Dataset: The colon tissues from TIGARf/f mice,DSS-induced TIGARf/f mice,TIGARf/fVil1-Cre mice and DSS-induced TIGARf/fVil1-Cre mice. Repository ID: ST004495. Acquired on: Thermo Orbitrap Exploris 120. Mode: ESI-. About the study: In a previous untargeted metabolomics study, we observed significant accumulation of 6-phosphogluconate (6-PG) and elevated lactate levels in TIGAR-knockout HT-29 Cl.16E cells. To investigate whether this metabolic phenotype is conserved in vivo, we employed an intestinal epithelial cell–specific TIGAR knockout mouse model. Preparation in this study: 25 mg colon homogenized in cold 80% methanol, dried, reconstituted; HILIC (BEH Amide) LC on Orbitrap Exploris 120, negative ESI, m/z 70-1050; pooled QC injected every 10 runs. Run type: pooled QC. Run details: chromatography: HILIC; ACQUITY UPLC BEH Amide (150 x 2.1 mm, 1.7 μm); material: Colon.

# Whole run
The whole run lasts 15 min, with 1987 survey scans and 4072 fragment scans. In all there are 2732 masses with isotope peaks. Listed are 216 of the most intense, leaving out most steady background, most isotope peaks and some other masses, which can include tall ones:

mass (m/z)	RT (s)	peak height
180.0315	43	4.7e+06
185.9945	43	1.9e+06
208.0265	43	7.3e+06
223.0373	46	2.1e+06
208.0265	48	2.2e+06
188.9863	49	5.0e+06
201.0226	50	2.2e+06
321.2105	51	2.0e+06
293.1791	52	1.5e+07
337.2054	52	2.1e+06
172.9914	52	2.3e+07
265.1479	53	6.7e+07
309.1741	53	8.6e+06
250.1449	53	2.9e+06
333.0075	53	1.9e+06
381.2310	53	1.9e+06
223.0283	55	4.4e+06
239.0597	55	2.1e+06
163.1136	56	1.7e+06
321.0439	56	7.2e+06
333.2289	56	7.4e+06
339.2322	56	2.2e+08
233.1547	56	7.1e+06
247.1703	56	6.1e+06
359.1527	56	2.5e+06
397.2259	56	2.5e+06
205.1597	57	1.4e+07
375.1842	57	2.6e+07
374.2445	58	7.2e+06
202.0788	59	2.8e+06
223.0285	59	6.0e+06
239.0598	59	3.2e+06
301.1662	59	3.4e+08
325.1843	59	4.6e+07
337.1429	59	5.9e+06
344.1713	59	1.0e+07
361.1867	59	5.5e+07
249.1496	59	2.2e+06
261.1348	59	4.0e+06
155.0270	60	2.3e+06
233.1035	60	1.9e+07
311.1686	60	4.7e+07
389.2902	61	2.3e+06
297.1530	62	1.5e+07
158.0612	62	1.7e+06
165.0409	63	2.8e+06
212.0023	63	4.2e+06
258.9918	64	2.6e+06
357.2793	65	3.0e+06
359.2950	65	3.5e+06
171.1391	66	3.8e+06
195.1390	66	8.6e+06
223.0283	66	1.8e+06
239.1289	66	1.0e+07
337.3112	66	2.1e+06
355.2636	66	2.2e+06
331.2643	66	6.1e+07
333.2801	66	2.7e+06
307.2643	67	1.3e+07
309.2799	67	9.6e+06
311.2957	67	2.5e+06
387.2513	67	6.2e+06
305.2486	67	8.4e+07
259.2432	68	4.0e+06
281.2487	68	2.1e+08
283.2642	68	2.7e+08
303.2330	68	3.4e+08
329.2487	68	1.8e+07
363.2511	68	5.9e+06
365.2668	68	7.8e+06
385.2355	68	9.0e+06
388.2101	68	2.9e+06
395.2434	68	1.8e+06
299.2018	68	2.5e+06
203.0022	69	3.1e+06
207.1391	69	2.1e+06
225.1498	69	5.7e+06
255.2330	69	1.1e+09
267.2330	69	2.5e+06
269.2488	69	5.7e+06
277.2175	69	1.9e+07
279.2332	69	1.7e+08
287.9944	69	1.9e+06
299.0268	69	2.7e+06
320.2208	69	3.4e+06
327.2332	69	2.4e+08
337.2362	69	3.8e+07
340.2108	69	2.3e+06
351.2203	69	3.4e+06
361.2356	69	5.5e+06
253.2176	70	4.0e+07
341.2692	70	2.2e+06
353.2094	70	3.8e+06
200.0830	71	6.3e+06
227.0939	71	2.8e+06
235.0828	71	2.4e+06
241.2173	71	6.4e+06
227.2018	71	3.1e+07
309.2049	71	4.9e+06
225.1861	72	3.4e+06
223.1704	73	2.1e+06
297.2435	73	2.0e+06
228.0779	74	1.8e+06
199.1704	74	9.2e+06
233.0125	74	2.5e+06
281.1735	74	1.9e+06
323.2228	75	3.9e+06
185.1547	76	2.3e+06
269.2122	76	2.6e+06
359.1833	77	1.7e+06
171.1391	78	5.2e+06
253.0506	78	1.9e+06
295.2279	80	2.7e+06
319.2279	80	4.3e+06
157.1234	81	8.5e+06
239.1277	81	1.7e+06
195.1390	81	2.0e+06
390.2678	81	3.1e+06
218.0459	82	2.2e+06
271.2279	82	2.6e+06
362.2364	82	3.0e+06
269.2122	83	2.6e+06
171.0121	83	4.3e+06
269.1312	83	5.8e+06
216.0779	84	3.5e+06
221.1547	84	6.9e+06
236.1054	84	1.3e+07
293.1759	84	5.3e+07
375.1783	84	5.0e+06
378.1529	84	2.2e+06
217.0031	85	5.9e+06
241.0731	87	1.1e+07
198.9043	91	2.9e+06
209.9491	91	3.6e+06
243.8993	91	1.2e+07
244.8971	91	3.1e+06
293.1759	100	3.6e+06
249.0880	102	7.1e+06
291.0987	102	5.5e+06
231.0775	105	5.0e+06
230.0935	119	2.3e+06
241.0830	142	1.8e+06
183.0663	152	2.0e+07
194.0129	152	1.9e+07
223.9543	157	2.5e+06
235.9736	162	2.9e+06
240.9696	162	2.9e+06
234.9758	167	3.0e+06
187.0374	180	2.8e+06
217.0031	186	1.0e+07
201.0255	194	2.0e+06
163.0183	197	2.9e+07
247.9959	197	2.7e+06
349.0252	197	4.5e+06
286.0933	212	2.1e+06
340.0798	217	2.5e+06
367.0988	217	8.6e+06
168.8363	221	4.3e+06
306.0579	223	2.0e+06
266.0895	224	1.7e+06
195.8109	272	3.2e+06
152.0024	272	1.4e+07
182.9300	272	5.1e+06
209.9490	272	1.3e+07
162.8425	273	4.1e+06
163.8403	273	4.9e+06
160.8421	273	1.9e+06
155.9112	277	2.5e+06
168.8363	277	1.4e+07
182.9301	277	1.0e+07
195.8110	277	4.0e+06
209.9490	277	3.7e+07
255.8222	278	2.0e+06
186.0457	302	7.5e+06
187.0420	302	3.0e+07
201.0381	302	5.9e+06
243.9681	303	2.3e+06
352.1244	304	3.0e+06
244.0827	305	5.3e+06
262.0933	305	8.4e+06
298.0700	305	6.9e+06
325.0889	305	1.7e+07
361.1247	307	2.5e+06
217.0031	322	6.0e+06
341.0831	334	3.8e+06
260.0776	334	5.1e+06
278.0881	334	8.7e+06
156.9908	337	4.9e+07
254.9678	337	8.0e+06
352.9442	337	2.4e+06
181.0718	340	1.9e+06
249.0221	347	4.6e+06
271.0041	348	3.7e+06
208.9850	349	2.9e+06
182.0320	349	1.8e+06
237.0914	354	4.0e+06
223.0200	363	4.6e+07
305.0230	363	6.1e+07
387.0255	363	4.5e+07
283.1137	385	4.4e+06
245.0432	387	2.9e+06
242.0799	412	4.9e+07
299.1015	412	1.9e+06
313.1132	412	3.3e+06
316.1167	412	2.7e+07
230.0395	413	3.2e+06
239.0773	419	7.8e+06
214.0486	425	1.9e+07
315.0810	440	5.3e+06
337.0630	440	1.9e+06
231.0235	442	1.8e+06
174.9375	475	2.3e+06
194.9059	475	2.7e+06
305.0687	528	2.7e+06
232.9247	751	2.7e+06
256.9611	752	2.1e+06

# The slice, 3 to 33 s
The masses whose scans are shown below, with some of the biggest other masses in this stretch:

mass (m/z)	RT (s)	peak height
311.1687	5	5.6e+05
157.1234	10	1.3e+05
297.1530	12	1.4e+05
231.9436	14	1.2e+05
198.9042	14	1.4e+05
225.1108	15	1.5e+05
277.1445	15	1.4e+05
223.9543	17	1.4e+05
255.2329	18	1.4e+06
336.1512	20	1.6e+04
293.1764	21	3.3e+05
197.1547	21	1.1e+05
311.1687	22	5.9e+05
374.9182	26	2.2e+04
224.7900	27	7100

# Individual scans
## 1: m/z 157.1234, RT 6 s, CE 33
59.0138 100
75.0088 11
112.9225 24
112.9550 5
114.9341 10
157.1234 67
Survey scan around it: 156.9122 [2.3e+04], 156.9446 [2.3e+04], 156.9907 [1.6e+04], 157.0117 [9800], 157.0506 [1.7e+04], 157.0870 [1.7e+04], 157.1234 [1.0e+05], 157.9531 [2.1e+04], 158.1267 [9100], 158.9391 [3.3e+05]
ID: Likely formula C9H18O2 ([M-H]-, ion C9H17O2-).
Fragment ions: m/z 59.0138 C2H3O2- loss of C7H14; m/z 157.1234 C9H17O2- precursor
Structure candidates for C9H18O2 [M-H]-, most likely first: Heptyl acetate, CCCCCCCOC(C)=O: 0.07; 3,5,5-trimethyl-hexanoic acid, CC(CC(=O)O)CC(C)(C)C: 0.07; none of these: 0.86

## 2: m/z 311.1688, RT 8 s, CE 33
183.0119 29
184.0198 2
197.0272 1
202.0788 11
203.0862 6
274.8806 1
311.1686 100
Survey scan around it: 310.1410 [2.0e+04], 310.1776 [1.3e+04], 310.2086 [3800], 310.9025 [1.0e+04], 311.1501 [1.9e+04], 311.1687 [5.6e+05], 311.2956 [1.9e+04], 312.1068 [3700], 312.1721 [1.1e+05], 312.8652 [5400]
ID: Likely formula C17H28O3S ([M-H]-, ion C17H27O3S-). Class: Benzene and substituted derivatives.
Fragment ions: m/z 183.0119 C8H7O3S-; m/z 197.0272 C9H9O3S-; m/z 311.1686 C17H27O3S- precursor
Structure candidates for C17H28O3S [M-H]-, most likely first: 4-undecan-3-ylbenzenesulfonic acid, CCCCCCCCC(CC)c1ccc(S(=O)(=O)O)cc1: 0.06; C11-LAS, CCCCCCC(CCCC)c1ccc(S(=O)(=O)O)cc1: 0.06; 4-undecan-2-ylbenzenesulfonic acid, CCCCCCCCCC(C)c1ccc(S(=O)(=O)O)cc1: 0.05; 4-undecan-6-ylbenzenesulfonic acid, CCCCCC(CCCCC)c1ccc(S(=O)(=O)O)cc1: 0.04; 4-undecan-4-ylbenzenesulfonic acid, CCCCCCCC(CCC)c1ccc(S(=O)(=O)O)cc1 (in silico): 0.03; none of these: 0.76

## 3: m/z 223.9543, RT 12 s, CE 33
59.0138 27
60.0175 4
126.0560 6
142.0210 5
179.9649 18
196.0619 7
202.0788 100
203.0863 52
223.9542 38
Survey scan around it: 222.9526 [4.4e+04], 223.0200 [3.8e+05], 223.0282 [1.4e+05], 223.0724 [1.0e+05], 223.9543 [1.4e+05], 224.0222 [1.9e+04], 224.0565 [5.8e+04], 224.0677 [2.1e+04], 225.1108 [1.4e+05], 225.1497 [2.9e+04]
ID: No annotation. The spectrum may be mixed.

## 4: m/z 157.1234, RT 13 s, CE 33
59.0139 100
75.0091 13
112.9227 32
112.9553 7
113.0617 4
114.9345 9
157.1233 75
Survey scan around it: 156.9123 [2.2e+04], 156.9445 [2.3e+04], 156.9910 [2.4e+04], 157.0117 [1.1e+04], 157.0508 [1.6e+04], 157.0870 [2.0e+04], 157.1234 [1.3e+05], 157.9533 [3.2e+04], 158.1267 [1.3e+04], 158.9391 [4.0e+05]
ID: Likely formula C9H18O2 ([M-H]-, ion C9H17O2-).
Fragment ions: m/z 59.0139 C2H3O2- loss of C7H14; m/z 113.0617 C6H9O2- loss of C3H8; m/z 157.1233 C9H17O2- precursor
Structure candidates for C9H18O2 [M-H]-, most likely first: Heptyl acetate, CCCCCCCOC(C)=O: 0.07; 3,5,5-trimethyl-hexanoic acid, CC(CC(=O)O)CC(C)(C)C: 0.07; none of these: 0.86

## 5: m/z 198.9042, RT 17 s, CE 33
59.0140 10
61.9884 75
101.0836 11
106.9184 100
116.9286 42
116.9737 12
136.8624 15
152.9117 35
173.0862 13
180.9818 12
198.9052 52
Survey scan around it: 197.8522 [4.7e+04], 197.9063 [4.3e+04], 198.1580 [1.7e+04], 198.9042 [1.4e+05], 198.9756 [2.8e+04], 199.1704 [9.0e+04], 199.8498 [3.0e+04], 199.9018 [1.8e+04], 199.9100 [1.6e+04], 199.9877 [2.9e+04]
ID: Likely inorganic or metal-containing ion. The spectrum may be mixed.

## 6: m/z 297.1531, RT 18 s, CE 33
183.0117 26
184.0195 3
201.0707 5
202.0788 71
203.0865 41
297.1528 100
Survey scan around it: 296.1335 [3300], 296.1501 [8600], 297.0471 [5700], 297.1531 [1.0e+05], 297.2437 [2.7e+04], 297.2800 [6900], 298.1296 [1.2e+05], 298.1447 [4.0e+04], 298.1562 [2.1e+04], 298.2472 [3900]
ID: Likely formula C16H26O3S ([M-H]-, ion C16H25O3S-).

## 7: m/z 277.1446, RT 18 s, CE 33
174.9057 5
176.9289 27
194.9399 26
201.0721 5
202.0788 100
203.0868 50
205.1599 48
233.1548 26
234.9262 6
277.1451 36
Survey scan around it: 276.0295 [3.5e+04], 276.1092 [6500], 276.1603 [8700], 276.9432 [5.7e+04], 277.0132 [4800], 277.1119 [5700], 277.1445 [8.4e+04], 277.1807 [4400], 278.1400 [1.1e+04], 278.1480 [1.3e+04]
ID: Composition C16H21O4-; not identified further.

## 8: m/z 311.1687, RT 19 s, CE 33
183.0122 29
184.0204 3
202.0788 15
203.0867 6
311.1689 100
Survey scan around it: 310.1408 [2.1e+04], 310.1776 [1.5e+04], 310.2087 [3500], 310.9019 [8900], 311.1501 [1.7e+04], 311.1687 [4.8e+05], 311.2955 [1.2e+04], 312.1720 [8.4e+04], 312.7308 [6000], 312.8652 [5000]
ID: Likely formula C17H28O3S ([M-H]-, ion C17H27O3S-). Class: Benzene and substituted derivatives.
Fragment ions: m/z 183.0122 C8H7O3S-; m/z 184.0204 C8H8O3S-•; m/z 311.1689 C17H27O3S- precursor
Structure candidates for C17H28O3S [M-H]-, most likely first: 4-undecan-3-ylbenzenesulfonic acid, CCCCCCCCC(CC)c1ccc(S(=O)(=O)O)cc1: 0.06; C11-LAS, CCCCCCC(CCCC)c1ccc(S(=O)(=O)O)cc1: 0.06; 4-undecan-2-ylbenzenesulfonic acid, CCCCCCCCCC(C)c1ccc(S(=O)(=O)O)cc1: 0.05; 4-undecan-6-ylbenzenesulfonic acid, CCCCCC(CCCCC)c1ccc(S(=O)(=O)O)cc1: 0.04; 4-undecan-4-ylbenzenesulfonic acid, CCCCCCCC(CCC)c1ccc(S(=O)(=O)O)cc1 (in silico): 0.03; none of these: 0.76

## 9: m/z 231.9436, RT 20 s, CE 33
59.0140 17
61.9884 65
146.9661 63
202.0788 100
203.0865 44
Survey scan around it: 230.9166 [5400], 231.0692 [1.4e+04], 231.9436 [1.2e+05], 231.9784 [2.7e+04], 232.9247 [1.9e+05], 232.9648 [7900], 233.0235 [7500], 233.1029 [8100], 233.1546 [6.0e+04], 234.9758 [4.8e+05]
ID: Likely salt cluster ion: N3O9Na2-.

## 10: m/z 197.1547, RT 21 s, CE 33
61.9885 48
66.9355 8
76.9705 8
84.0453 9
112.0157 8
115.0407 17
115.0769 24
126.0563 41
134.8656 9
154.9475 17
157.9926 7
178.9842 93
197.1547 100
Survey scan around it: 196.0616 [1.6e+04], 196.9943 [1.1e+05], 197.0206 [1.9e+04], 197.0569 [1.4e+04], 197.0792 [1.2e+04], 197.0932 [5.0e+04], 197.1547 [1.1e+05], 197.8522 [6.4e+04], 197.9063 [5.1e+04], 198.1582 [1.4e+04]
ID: Unknown. The spectrum may be mixed.

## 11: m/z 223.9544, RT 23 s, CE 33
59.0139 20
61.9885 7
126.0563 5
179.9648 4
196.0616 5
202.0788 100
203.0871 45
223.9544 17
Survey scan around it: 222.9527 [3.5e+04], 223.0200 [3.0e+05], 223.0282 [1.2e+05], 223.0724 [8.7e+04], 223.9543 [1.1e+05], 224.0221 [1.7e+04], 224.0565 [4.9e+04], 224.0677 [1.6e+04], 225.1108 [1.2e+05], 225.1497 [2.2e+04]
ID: No annotation. The spectrum may be mixed.

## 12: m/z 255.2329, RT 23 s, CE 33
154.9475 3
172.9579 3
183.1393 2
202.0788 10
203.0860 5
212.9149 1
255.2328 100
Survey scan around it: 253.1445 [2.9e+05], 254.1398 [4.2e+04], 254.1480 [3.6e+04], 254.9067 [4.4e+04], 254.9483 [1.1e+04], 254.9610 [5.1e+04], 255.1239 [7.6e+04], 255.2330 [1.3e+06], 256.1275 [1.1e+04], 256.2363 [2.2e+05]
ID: Likely formula C16H32O2 ([M-H]-, ion C16H31O2-).

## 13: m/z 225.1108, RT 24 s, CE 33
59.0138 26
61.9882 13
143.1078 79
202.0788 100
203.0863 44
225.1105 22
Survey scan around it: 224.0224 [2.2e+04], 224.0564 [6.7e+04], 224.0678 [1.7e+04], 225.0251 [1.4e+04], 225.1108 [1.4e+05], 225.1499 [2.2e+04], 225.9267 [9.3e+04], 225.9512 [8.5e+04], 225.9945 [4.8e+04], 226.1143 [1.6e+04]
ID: By mass alone: 143.1078 C8H15O2-, 59.0138 C2H3O2-.

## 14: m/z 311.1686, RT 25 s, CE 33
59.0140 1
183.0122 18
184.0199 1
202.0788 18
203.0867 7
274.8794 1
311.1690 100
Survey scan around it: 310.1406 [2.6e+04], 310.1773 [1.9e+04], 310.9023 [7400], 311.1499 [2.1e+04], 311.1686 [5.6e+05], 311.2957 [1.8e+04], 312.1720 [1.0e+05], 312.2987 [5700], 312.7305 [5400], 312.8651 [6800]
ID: Likely formula C17H28O3S ([M-H]-, ion C17H27O3S-).

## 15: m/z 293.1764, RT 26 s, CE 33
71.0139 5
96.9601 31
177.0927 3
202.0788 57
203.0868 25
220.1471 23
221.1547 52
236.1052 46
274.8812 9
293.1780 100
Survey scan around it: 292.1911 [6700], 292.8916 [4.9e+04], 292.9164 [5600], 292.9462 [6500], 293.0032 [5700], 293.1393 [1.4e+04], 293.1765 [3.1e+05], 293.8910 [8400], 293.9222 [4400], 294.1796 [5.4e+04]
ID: Likely copper adduct ion: CuC14H32NO-.

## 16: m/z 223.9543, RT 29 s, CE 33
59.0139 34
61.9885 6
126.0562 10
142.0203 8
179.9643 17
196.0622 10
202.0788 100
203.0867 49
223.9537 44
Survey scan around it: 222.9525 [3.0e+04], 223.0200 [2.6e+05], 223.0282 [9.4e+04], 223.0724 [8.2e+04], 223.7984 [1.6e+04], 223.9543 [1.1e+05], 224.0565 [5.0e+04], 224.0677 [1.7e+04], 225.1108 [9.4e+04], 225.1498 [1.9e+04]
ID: Not annotated. The spectrum may be mixed.

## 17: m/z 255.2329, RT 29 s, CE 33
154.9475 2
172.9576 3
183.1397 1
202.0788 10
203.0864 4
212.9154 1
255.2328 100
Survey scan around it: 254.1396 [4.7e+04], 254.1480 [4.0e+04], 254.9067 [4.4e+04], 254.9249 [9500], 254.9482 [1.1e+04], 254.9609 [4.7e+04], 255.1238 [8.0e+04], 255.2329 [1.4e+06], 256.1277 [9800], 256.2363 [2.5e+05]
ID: Likely formula C16H32O2 ([M-H]-, ion C16H31O2-).

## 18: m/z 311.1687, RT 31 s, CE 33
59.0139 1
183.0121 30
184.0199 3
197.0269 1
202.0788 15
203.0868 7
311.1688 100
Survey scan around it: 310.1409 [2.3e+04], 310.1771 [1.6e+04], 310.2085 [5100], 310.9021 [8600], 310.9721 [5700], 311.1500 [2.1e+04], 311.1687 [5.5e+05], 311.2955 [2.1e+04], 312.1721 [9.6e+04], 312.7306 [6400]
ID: Likely formula C17H28O3S ([M-H]-, ion C17H27O3S-). Class: Benzene and substituted derivatives.
Fragment ions: m/z 59.0139 C2H3O2-; m/z 183.0121 C8H7O3S-; m/z 184.0199 C8H8O3S-•; m/z 197.0269 C9H9O3S-; m/z 311.1688 C17H27O3S- precursor
Structure candidates for C17H28O3S [M-H]-, most likely first: 4-undecan-3-ylbenzenesulfonic acid, CCCCCCCCC(CC)c1ccc(S(=O)(=O)O)cc1: 0.06; C11-LAS, CCCCCCC(CCCC)c1ccc(S(=O)(=O)O)cc1: 0.06; 4-undecan-2-ylbenzenesulfonic acid, CCCCCCCCCC(C)c1ccc(S(=O)(=O)O)cc1: 0.05; 4-undecan-6-ylbenzenesulfonic acid, CCCCCC(CCCCC)c1ccc(S(=O)(=O)O)cc1: 0.04; 4-undecan-4-ylbenzenesulfonic acid, CCCCCCCC(CCC)c1ccc(S(=O)(=O)O)cc1 (in silico): 0.03; none of these: 0.76

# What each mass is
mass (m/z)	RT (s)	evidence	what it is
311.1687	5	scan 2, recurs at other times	probably C17H28O3S [M-H]- (perhaps background, or a peak's tail)
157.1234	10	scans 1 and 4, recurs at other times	probably C9H18O2 [M-H]- (perhaps background, or a peak's tail)
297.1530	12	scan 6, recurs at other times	probably C16H26O3S [M-H]- (perhaps background, or a peak's tail)
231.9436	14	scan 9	probably a salt cluster ion
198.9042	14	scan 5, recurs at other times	probably an inorganic or metal-containing ion (perhaps background, or a peak's tail)
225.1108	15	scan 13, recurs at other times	no label (perhaps background, or a peak's tail)
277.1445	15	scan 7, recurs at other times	probably C16H21O4- (perhaps background, or a peak's tail)
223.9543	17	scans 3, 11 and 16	no label
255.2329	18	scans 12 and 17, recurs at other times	probably C16H32O2 [M-H]- (perhaps background, or a peak's tail)
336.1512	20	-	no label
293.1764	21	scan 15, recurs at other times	probably a copper adduct ion (perhaps background, or a peak's tail)
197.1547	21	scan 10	no label
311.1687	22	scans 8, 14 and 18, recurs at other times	probably C17H28O3S [M-H]- (perhaps background, or a peak's tail)
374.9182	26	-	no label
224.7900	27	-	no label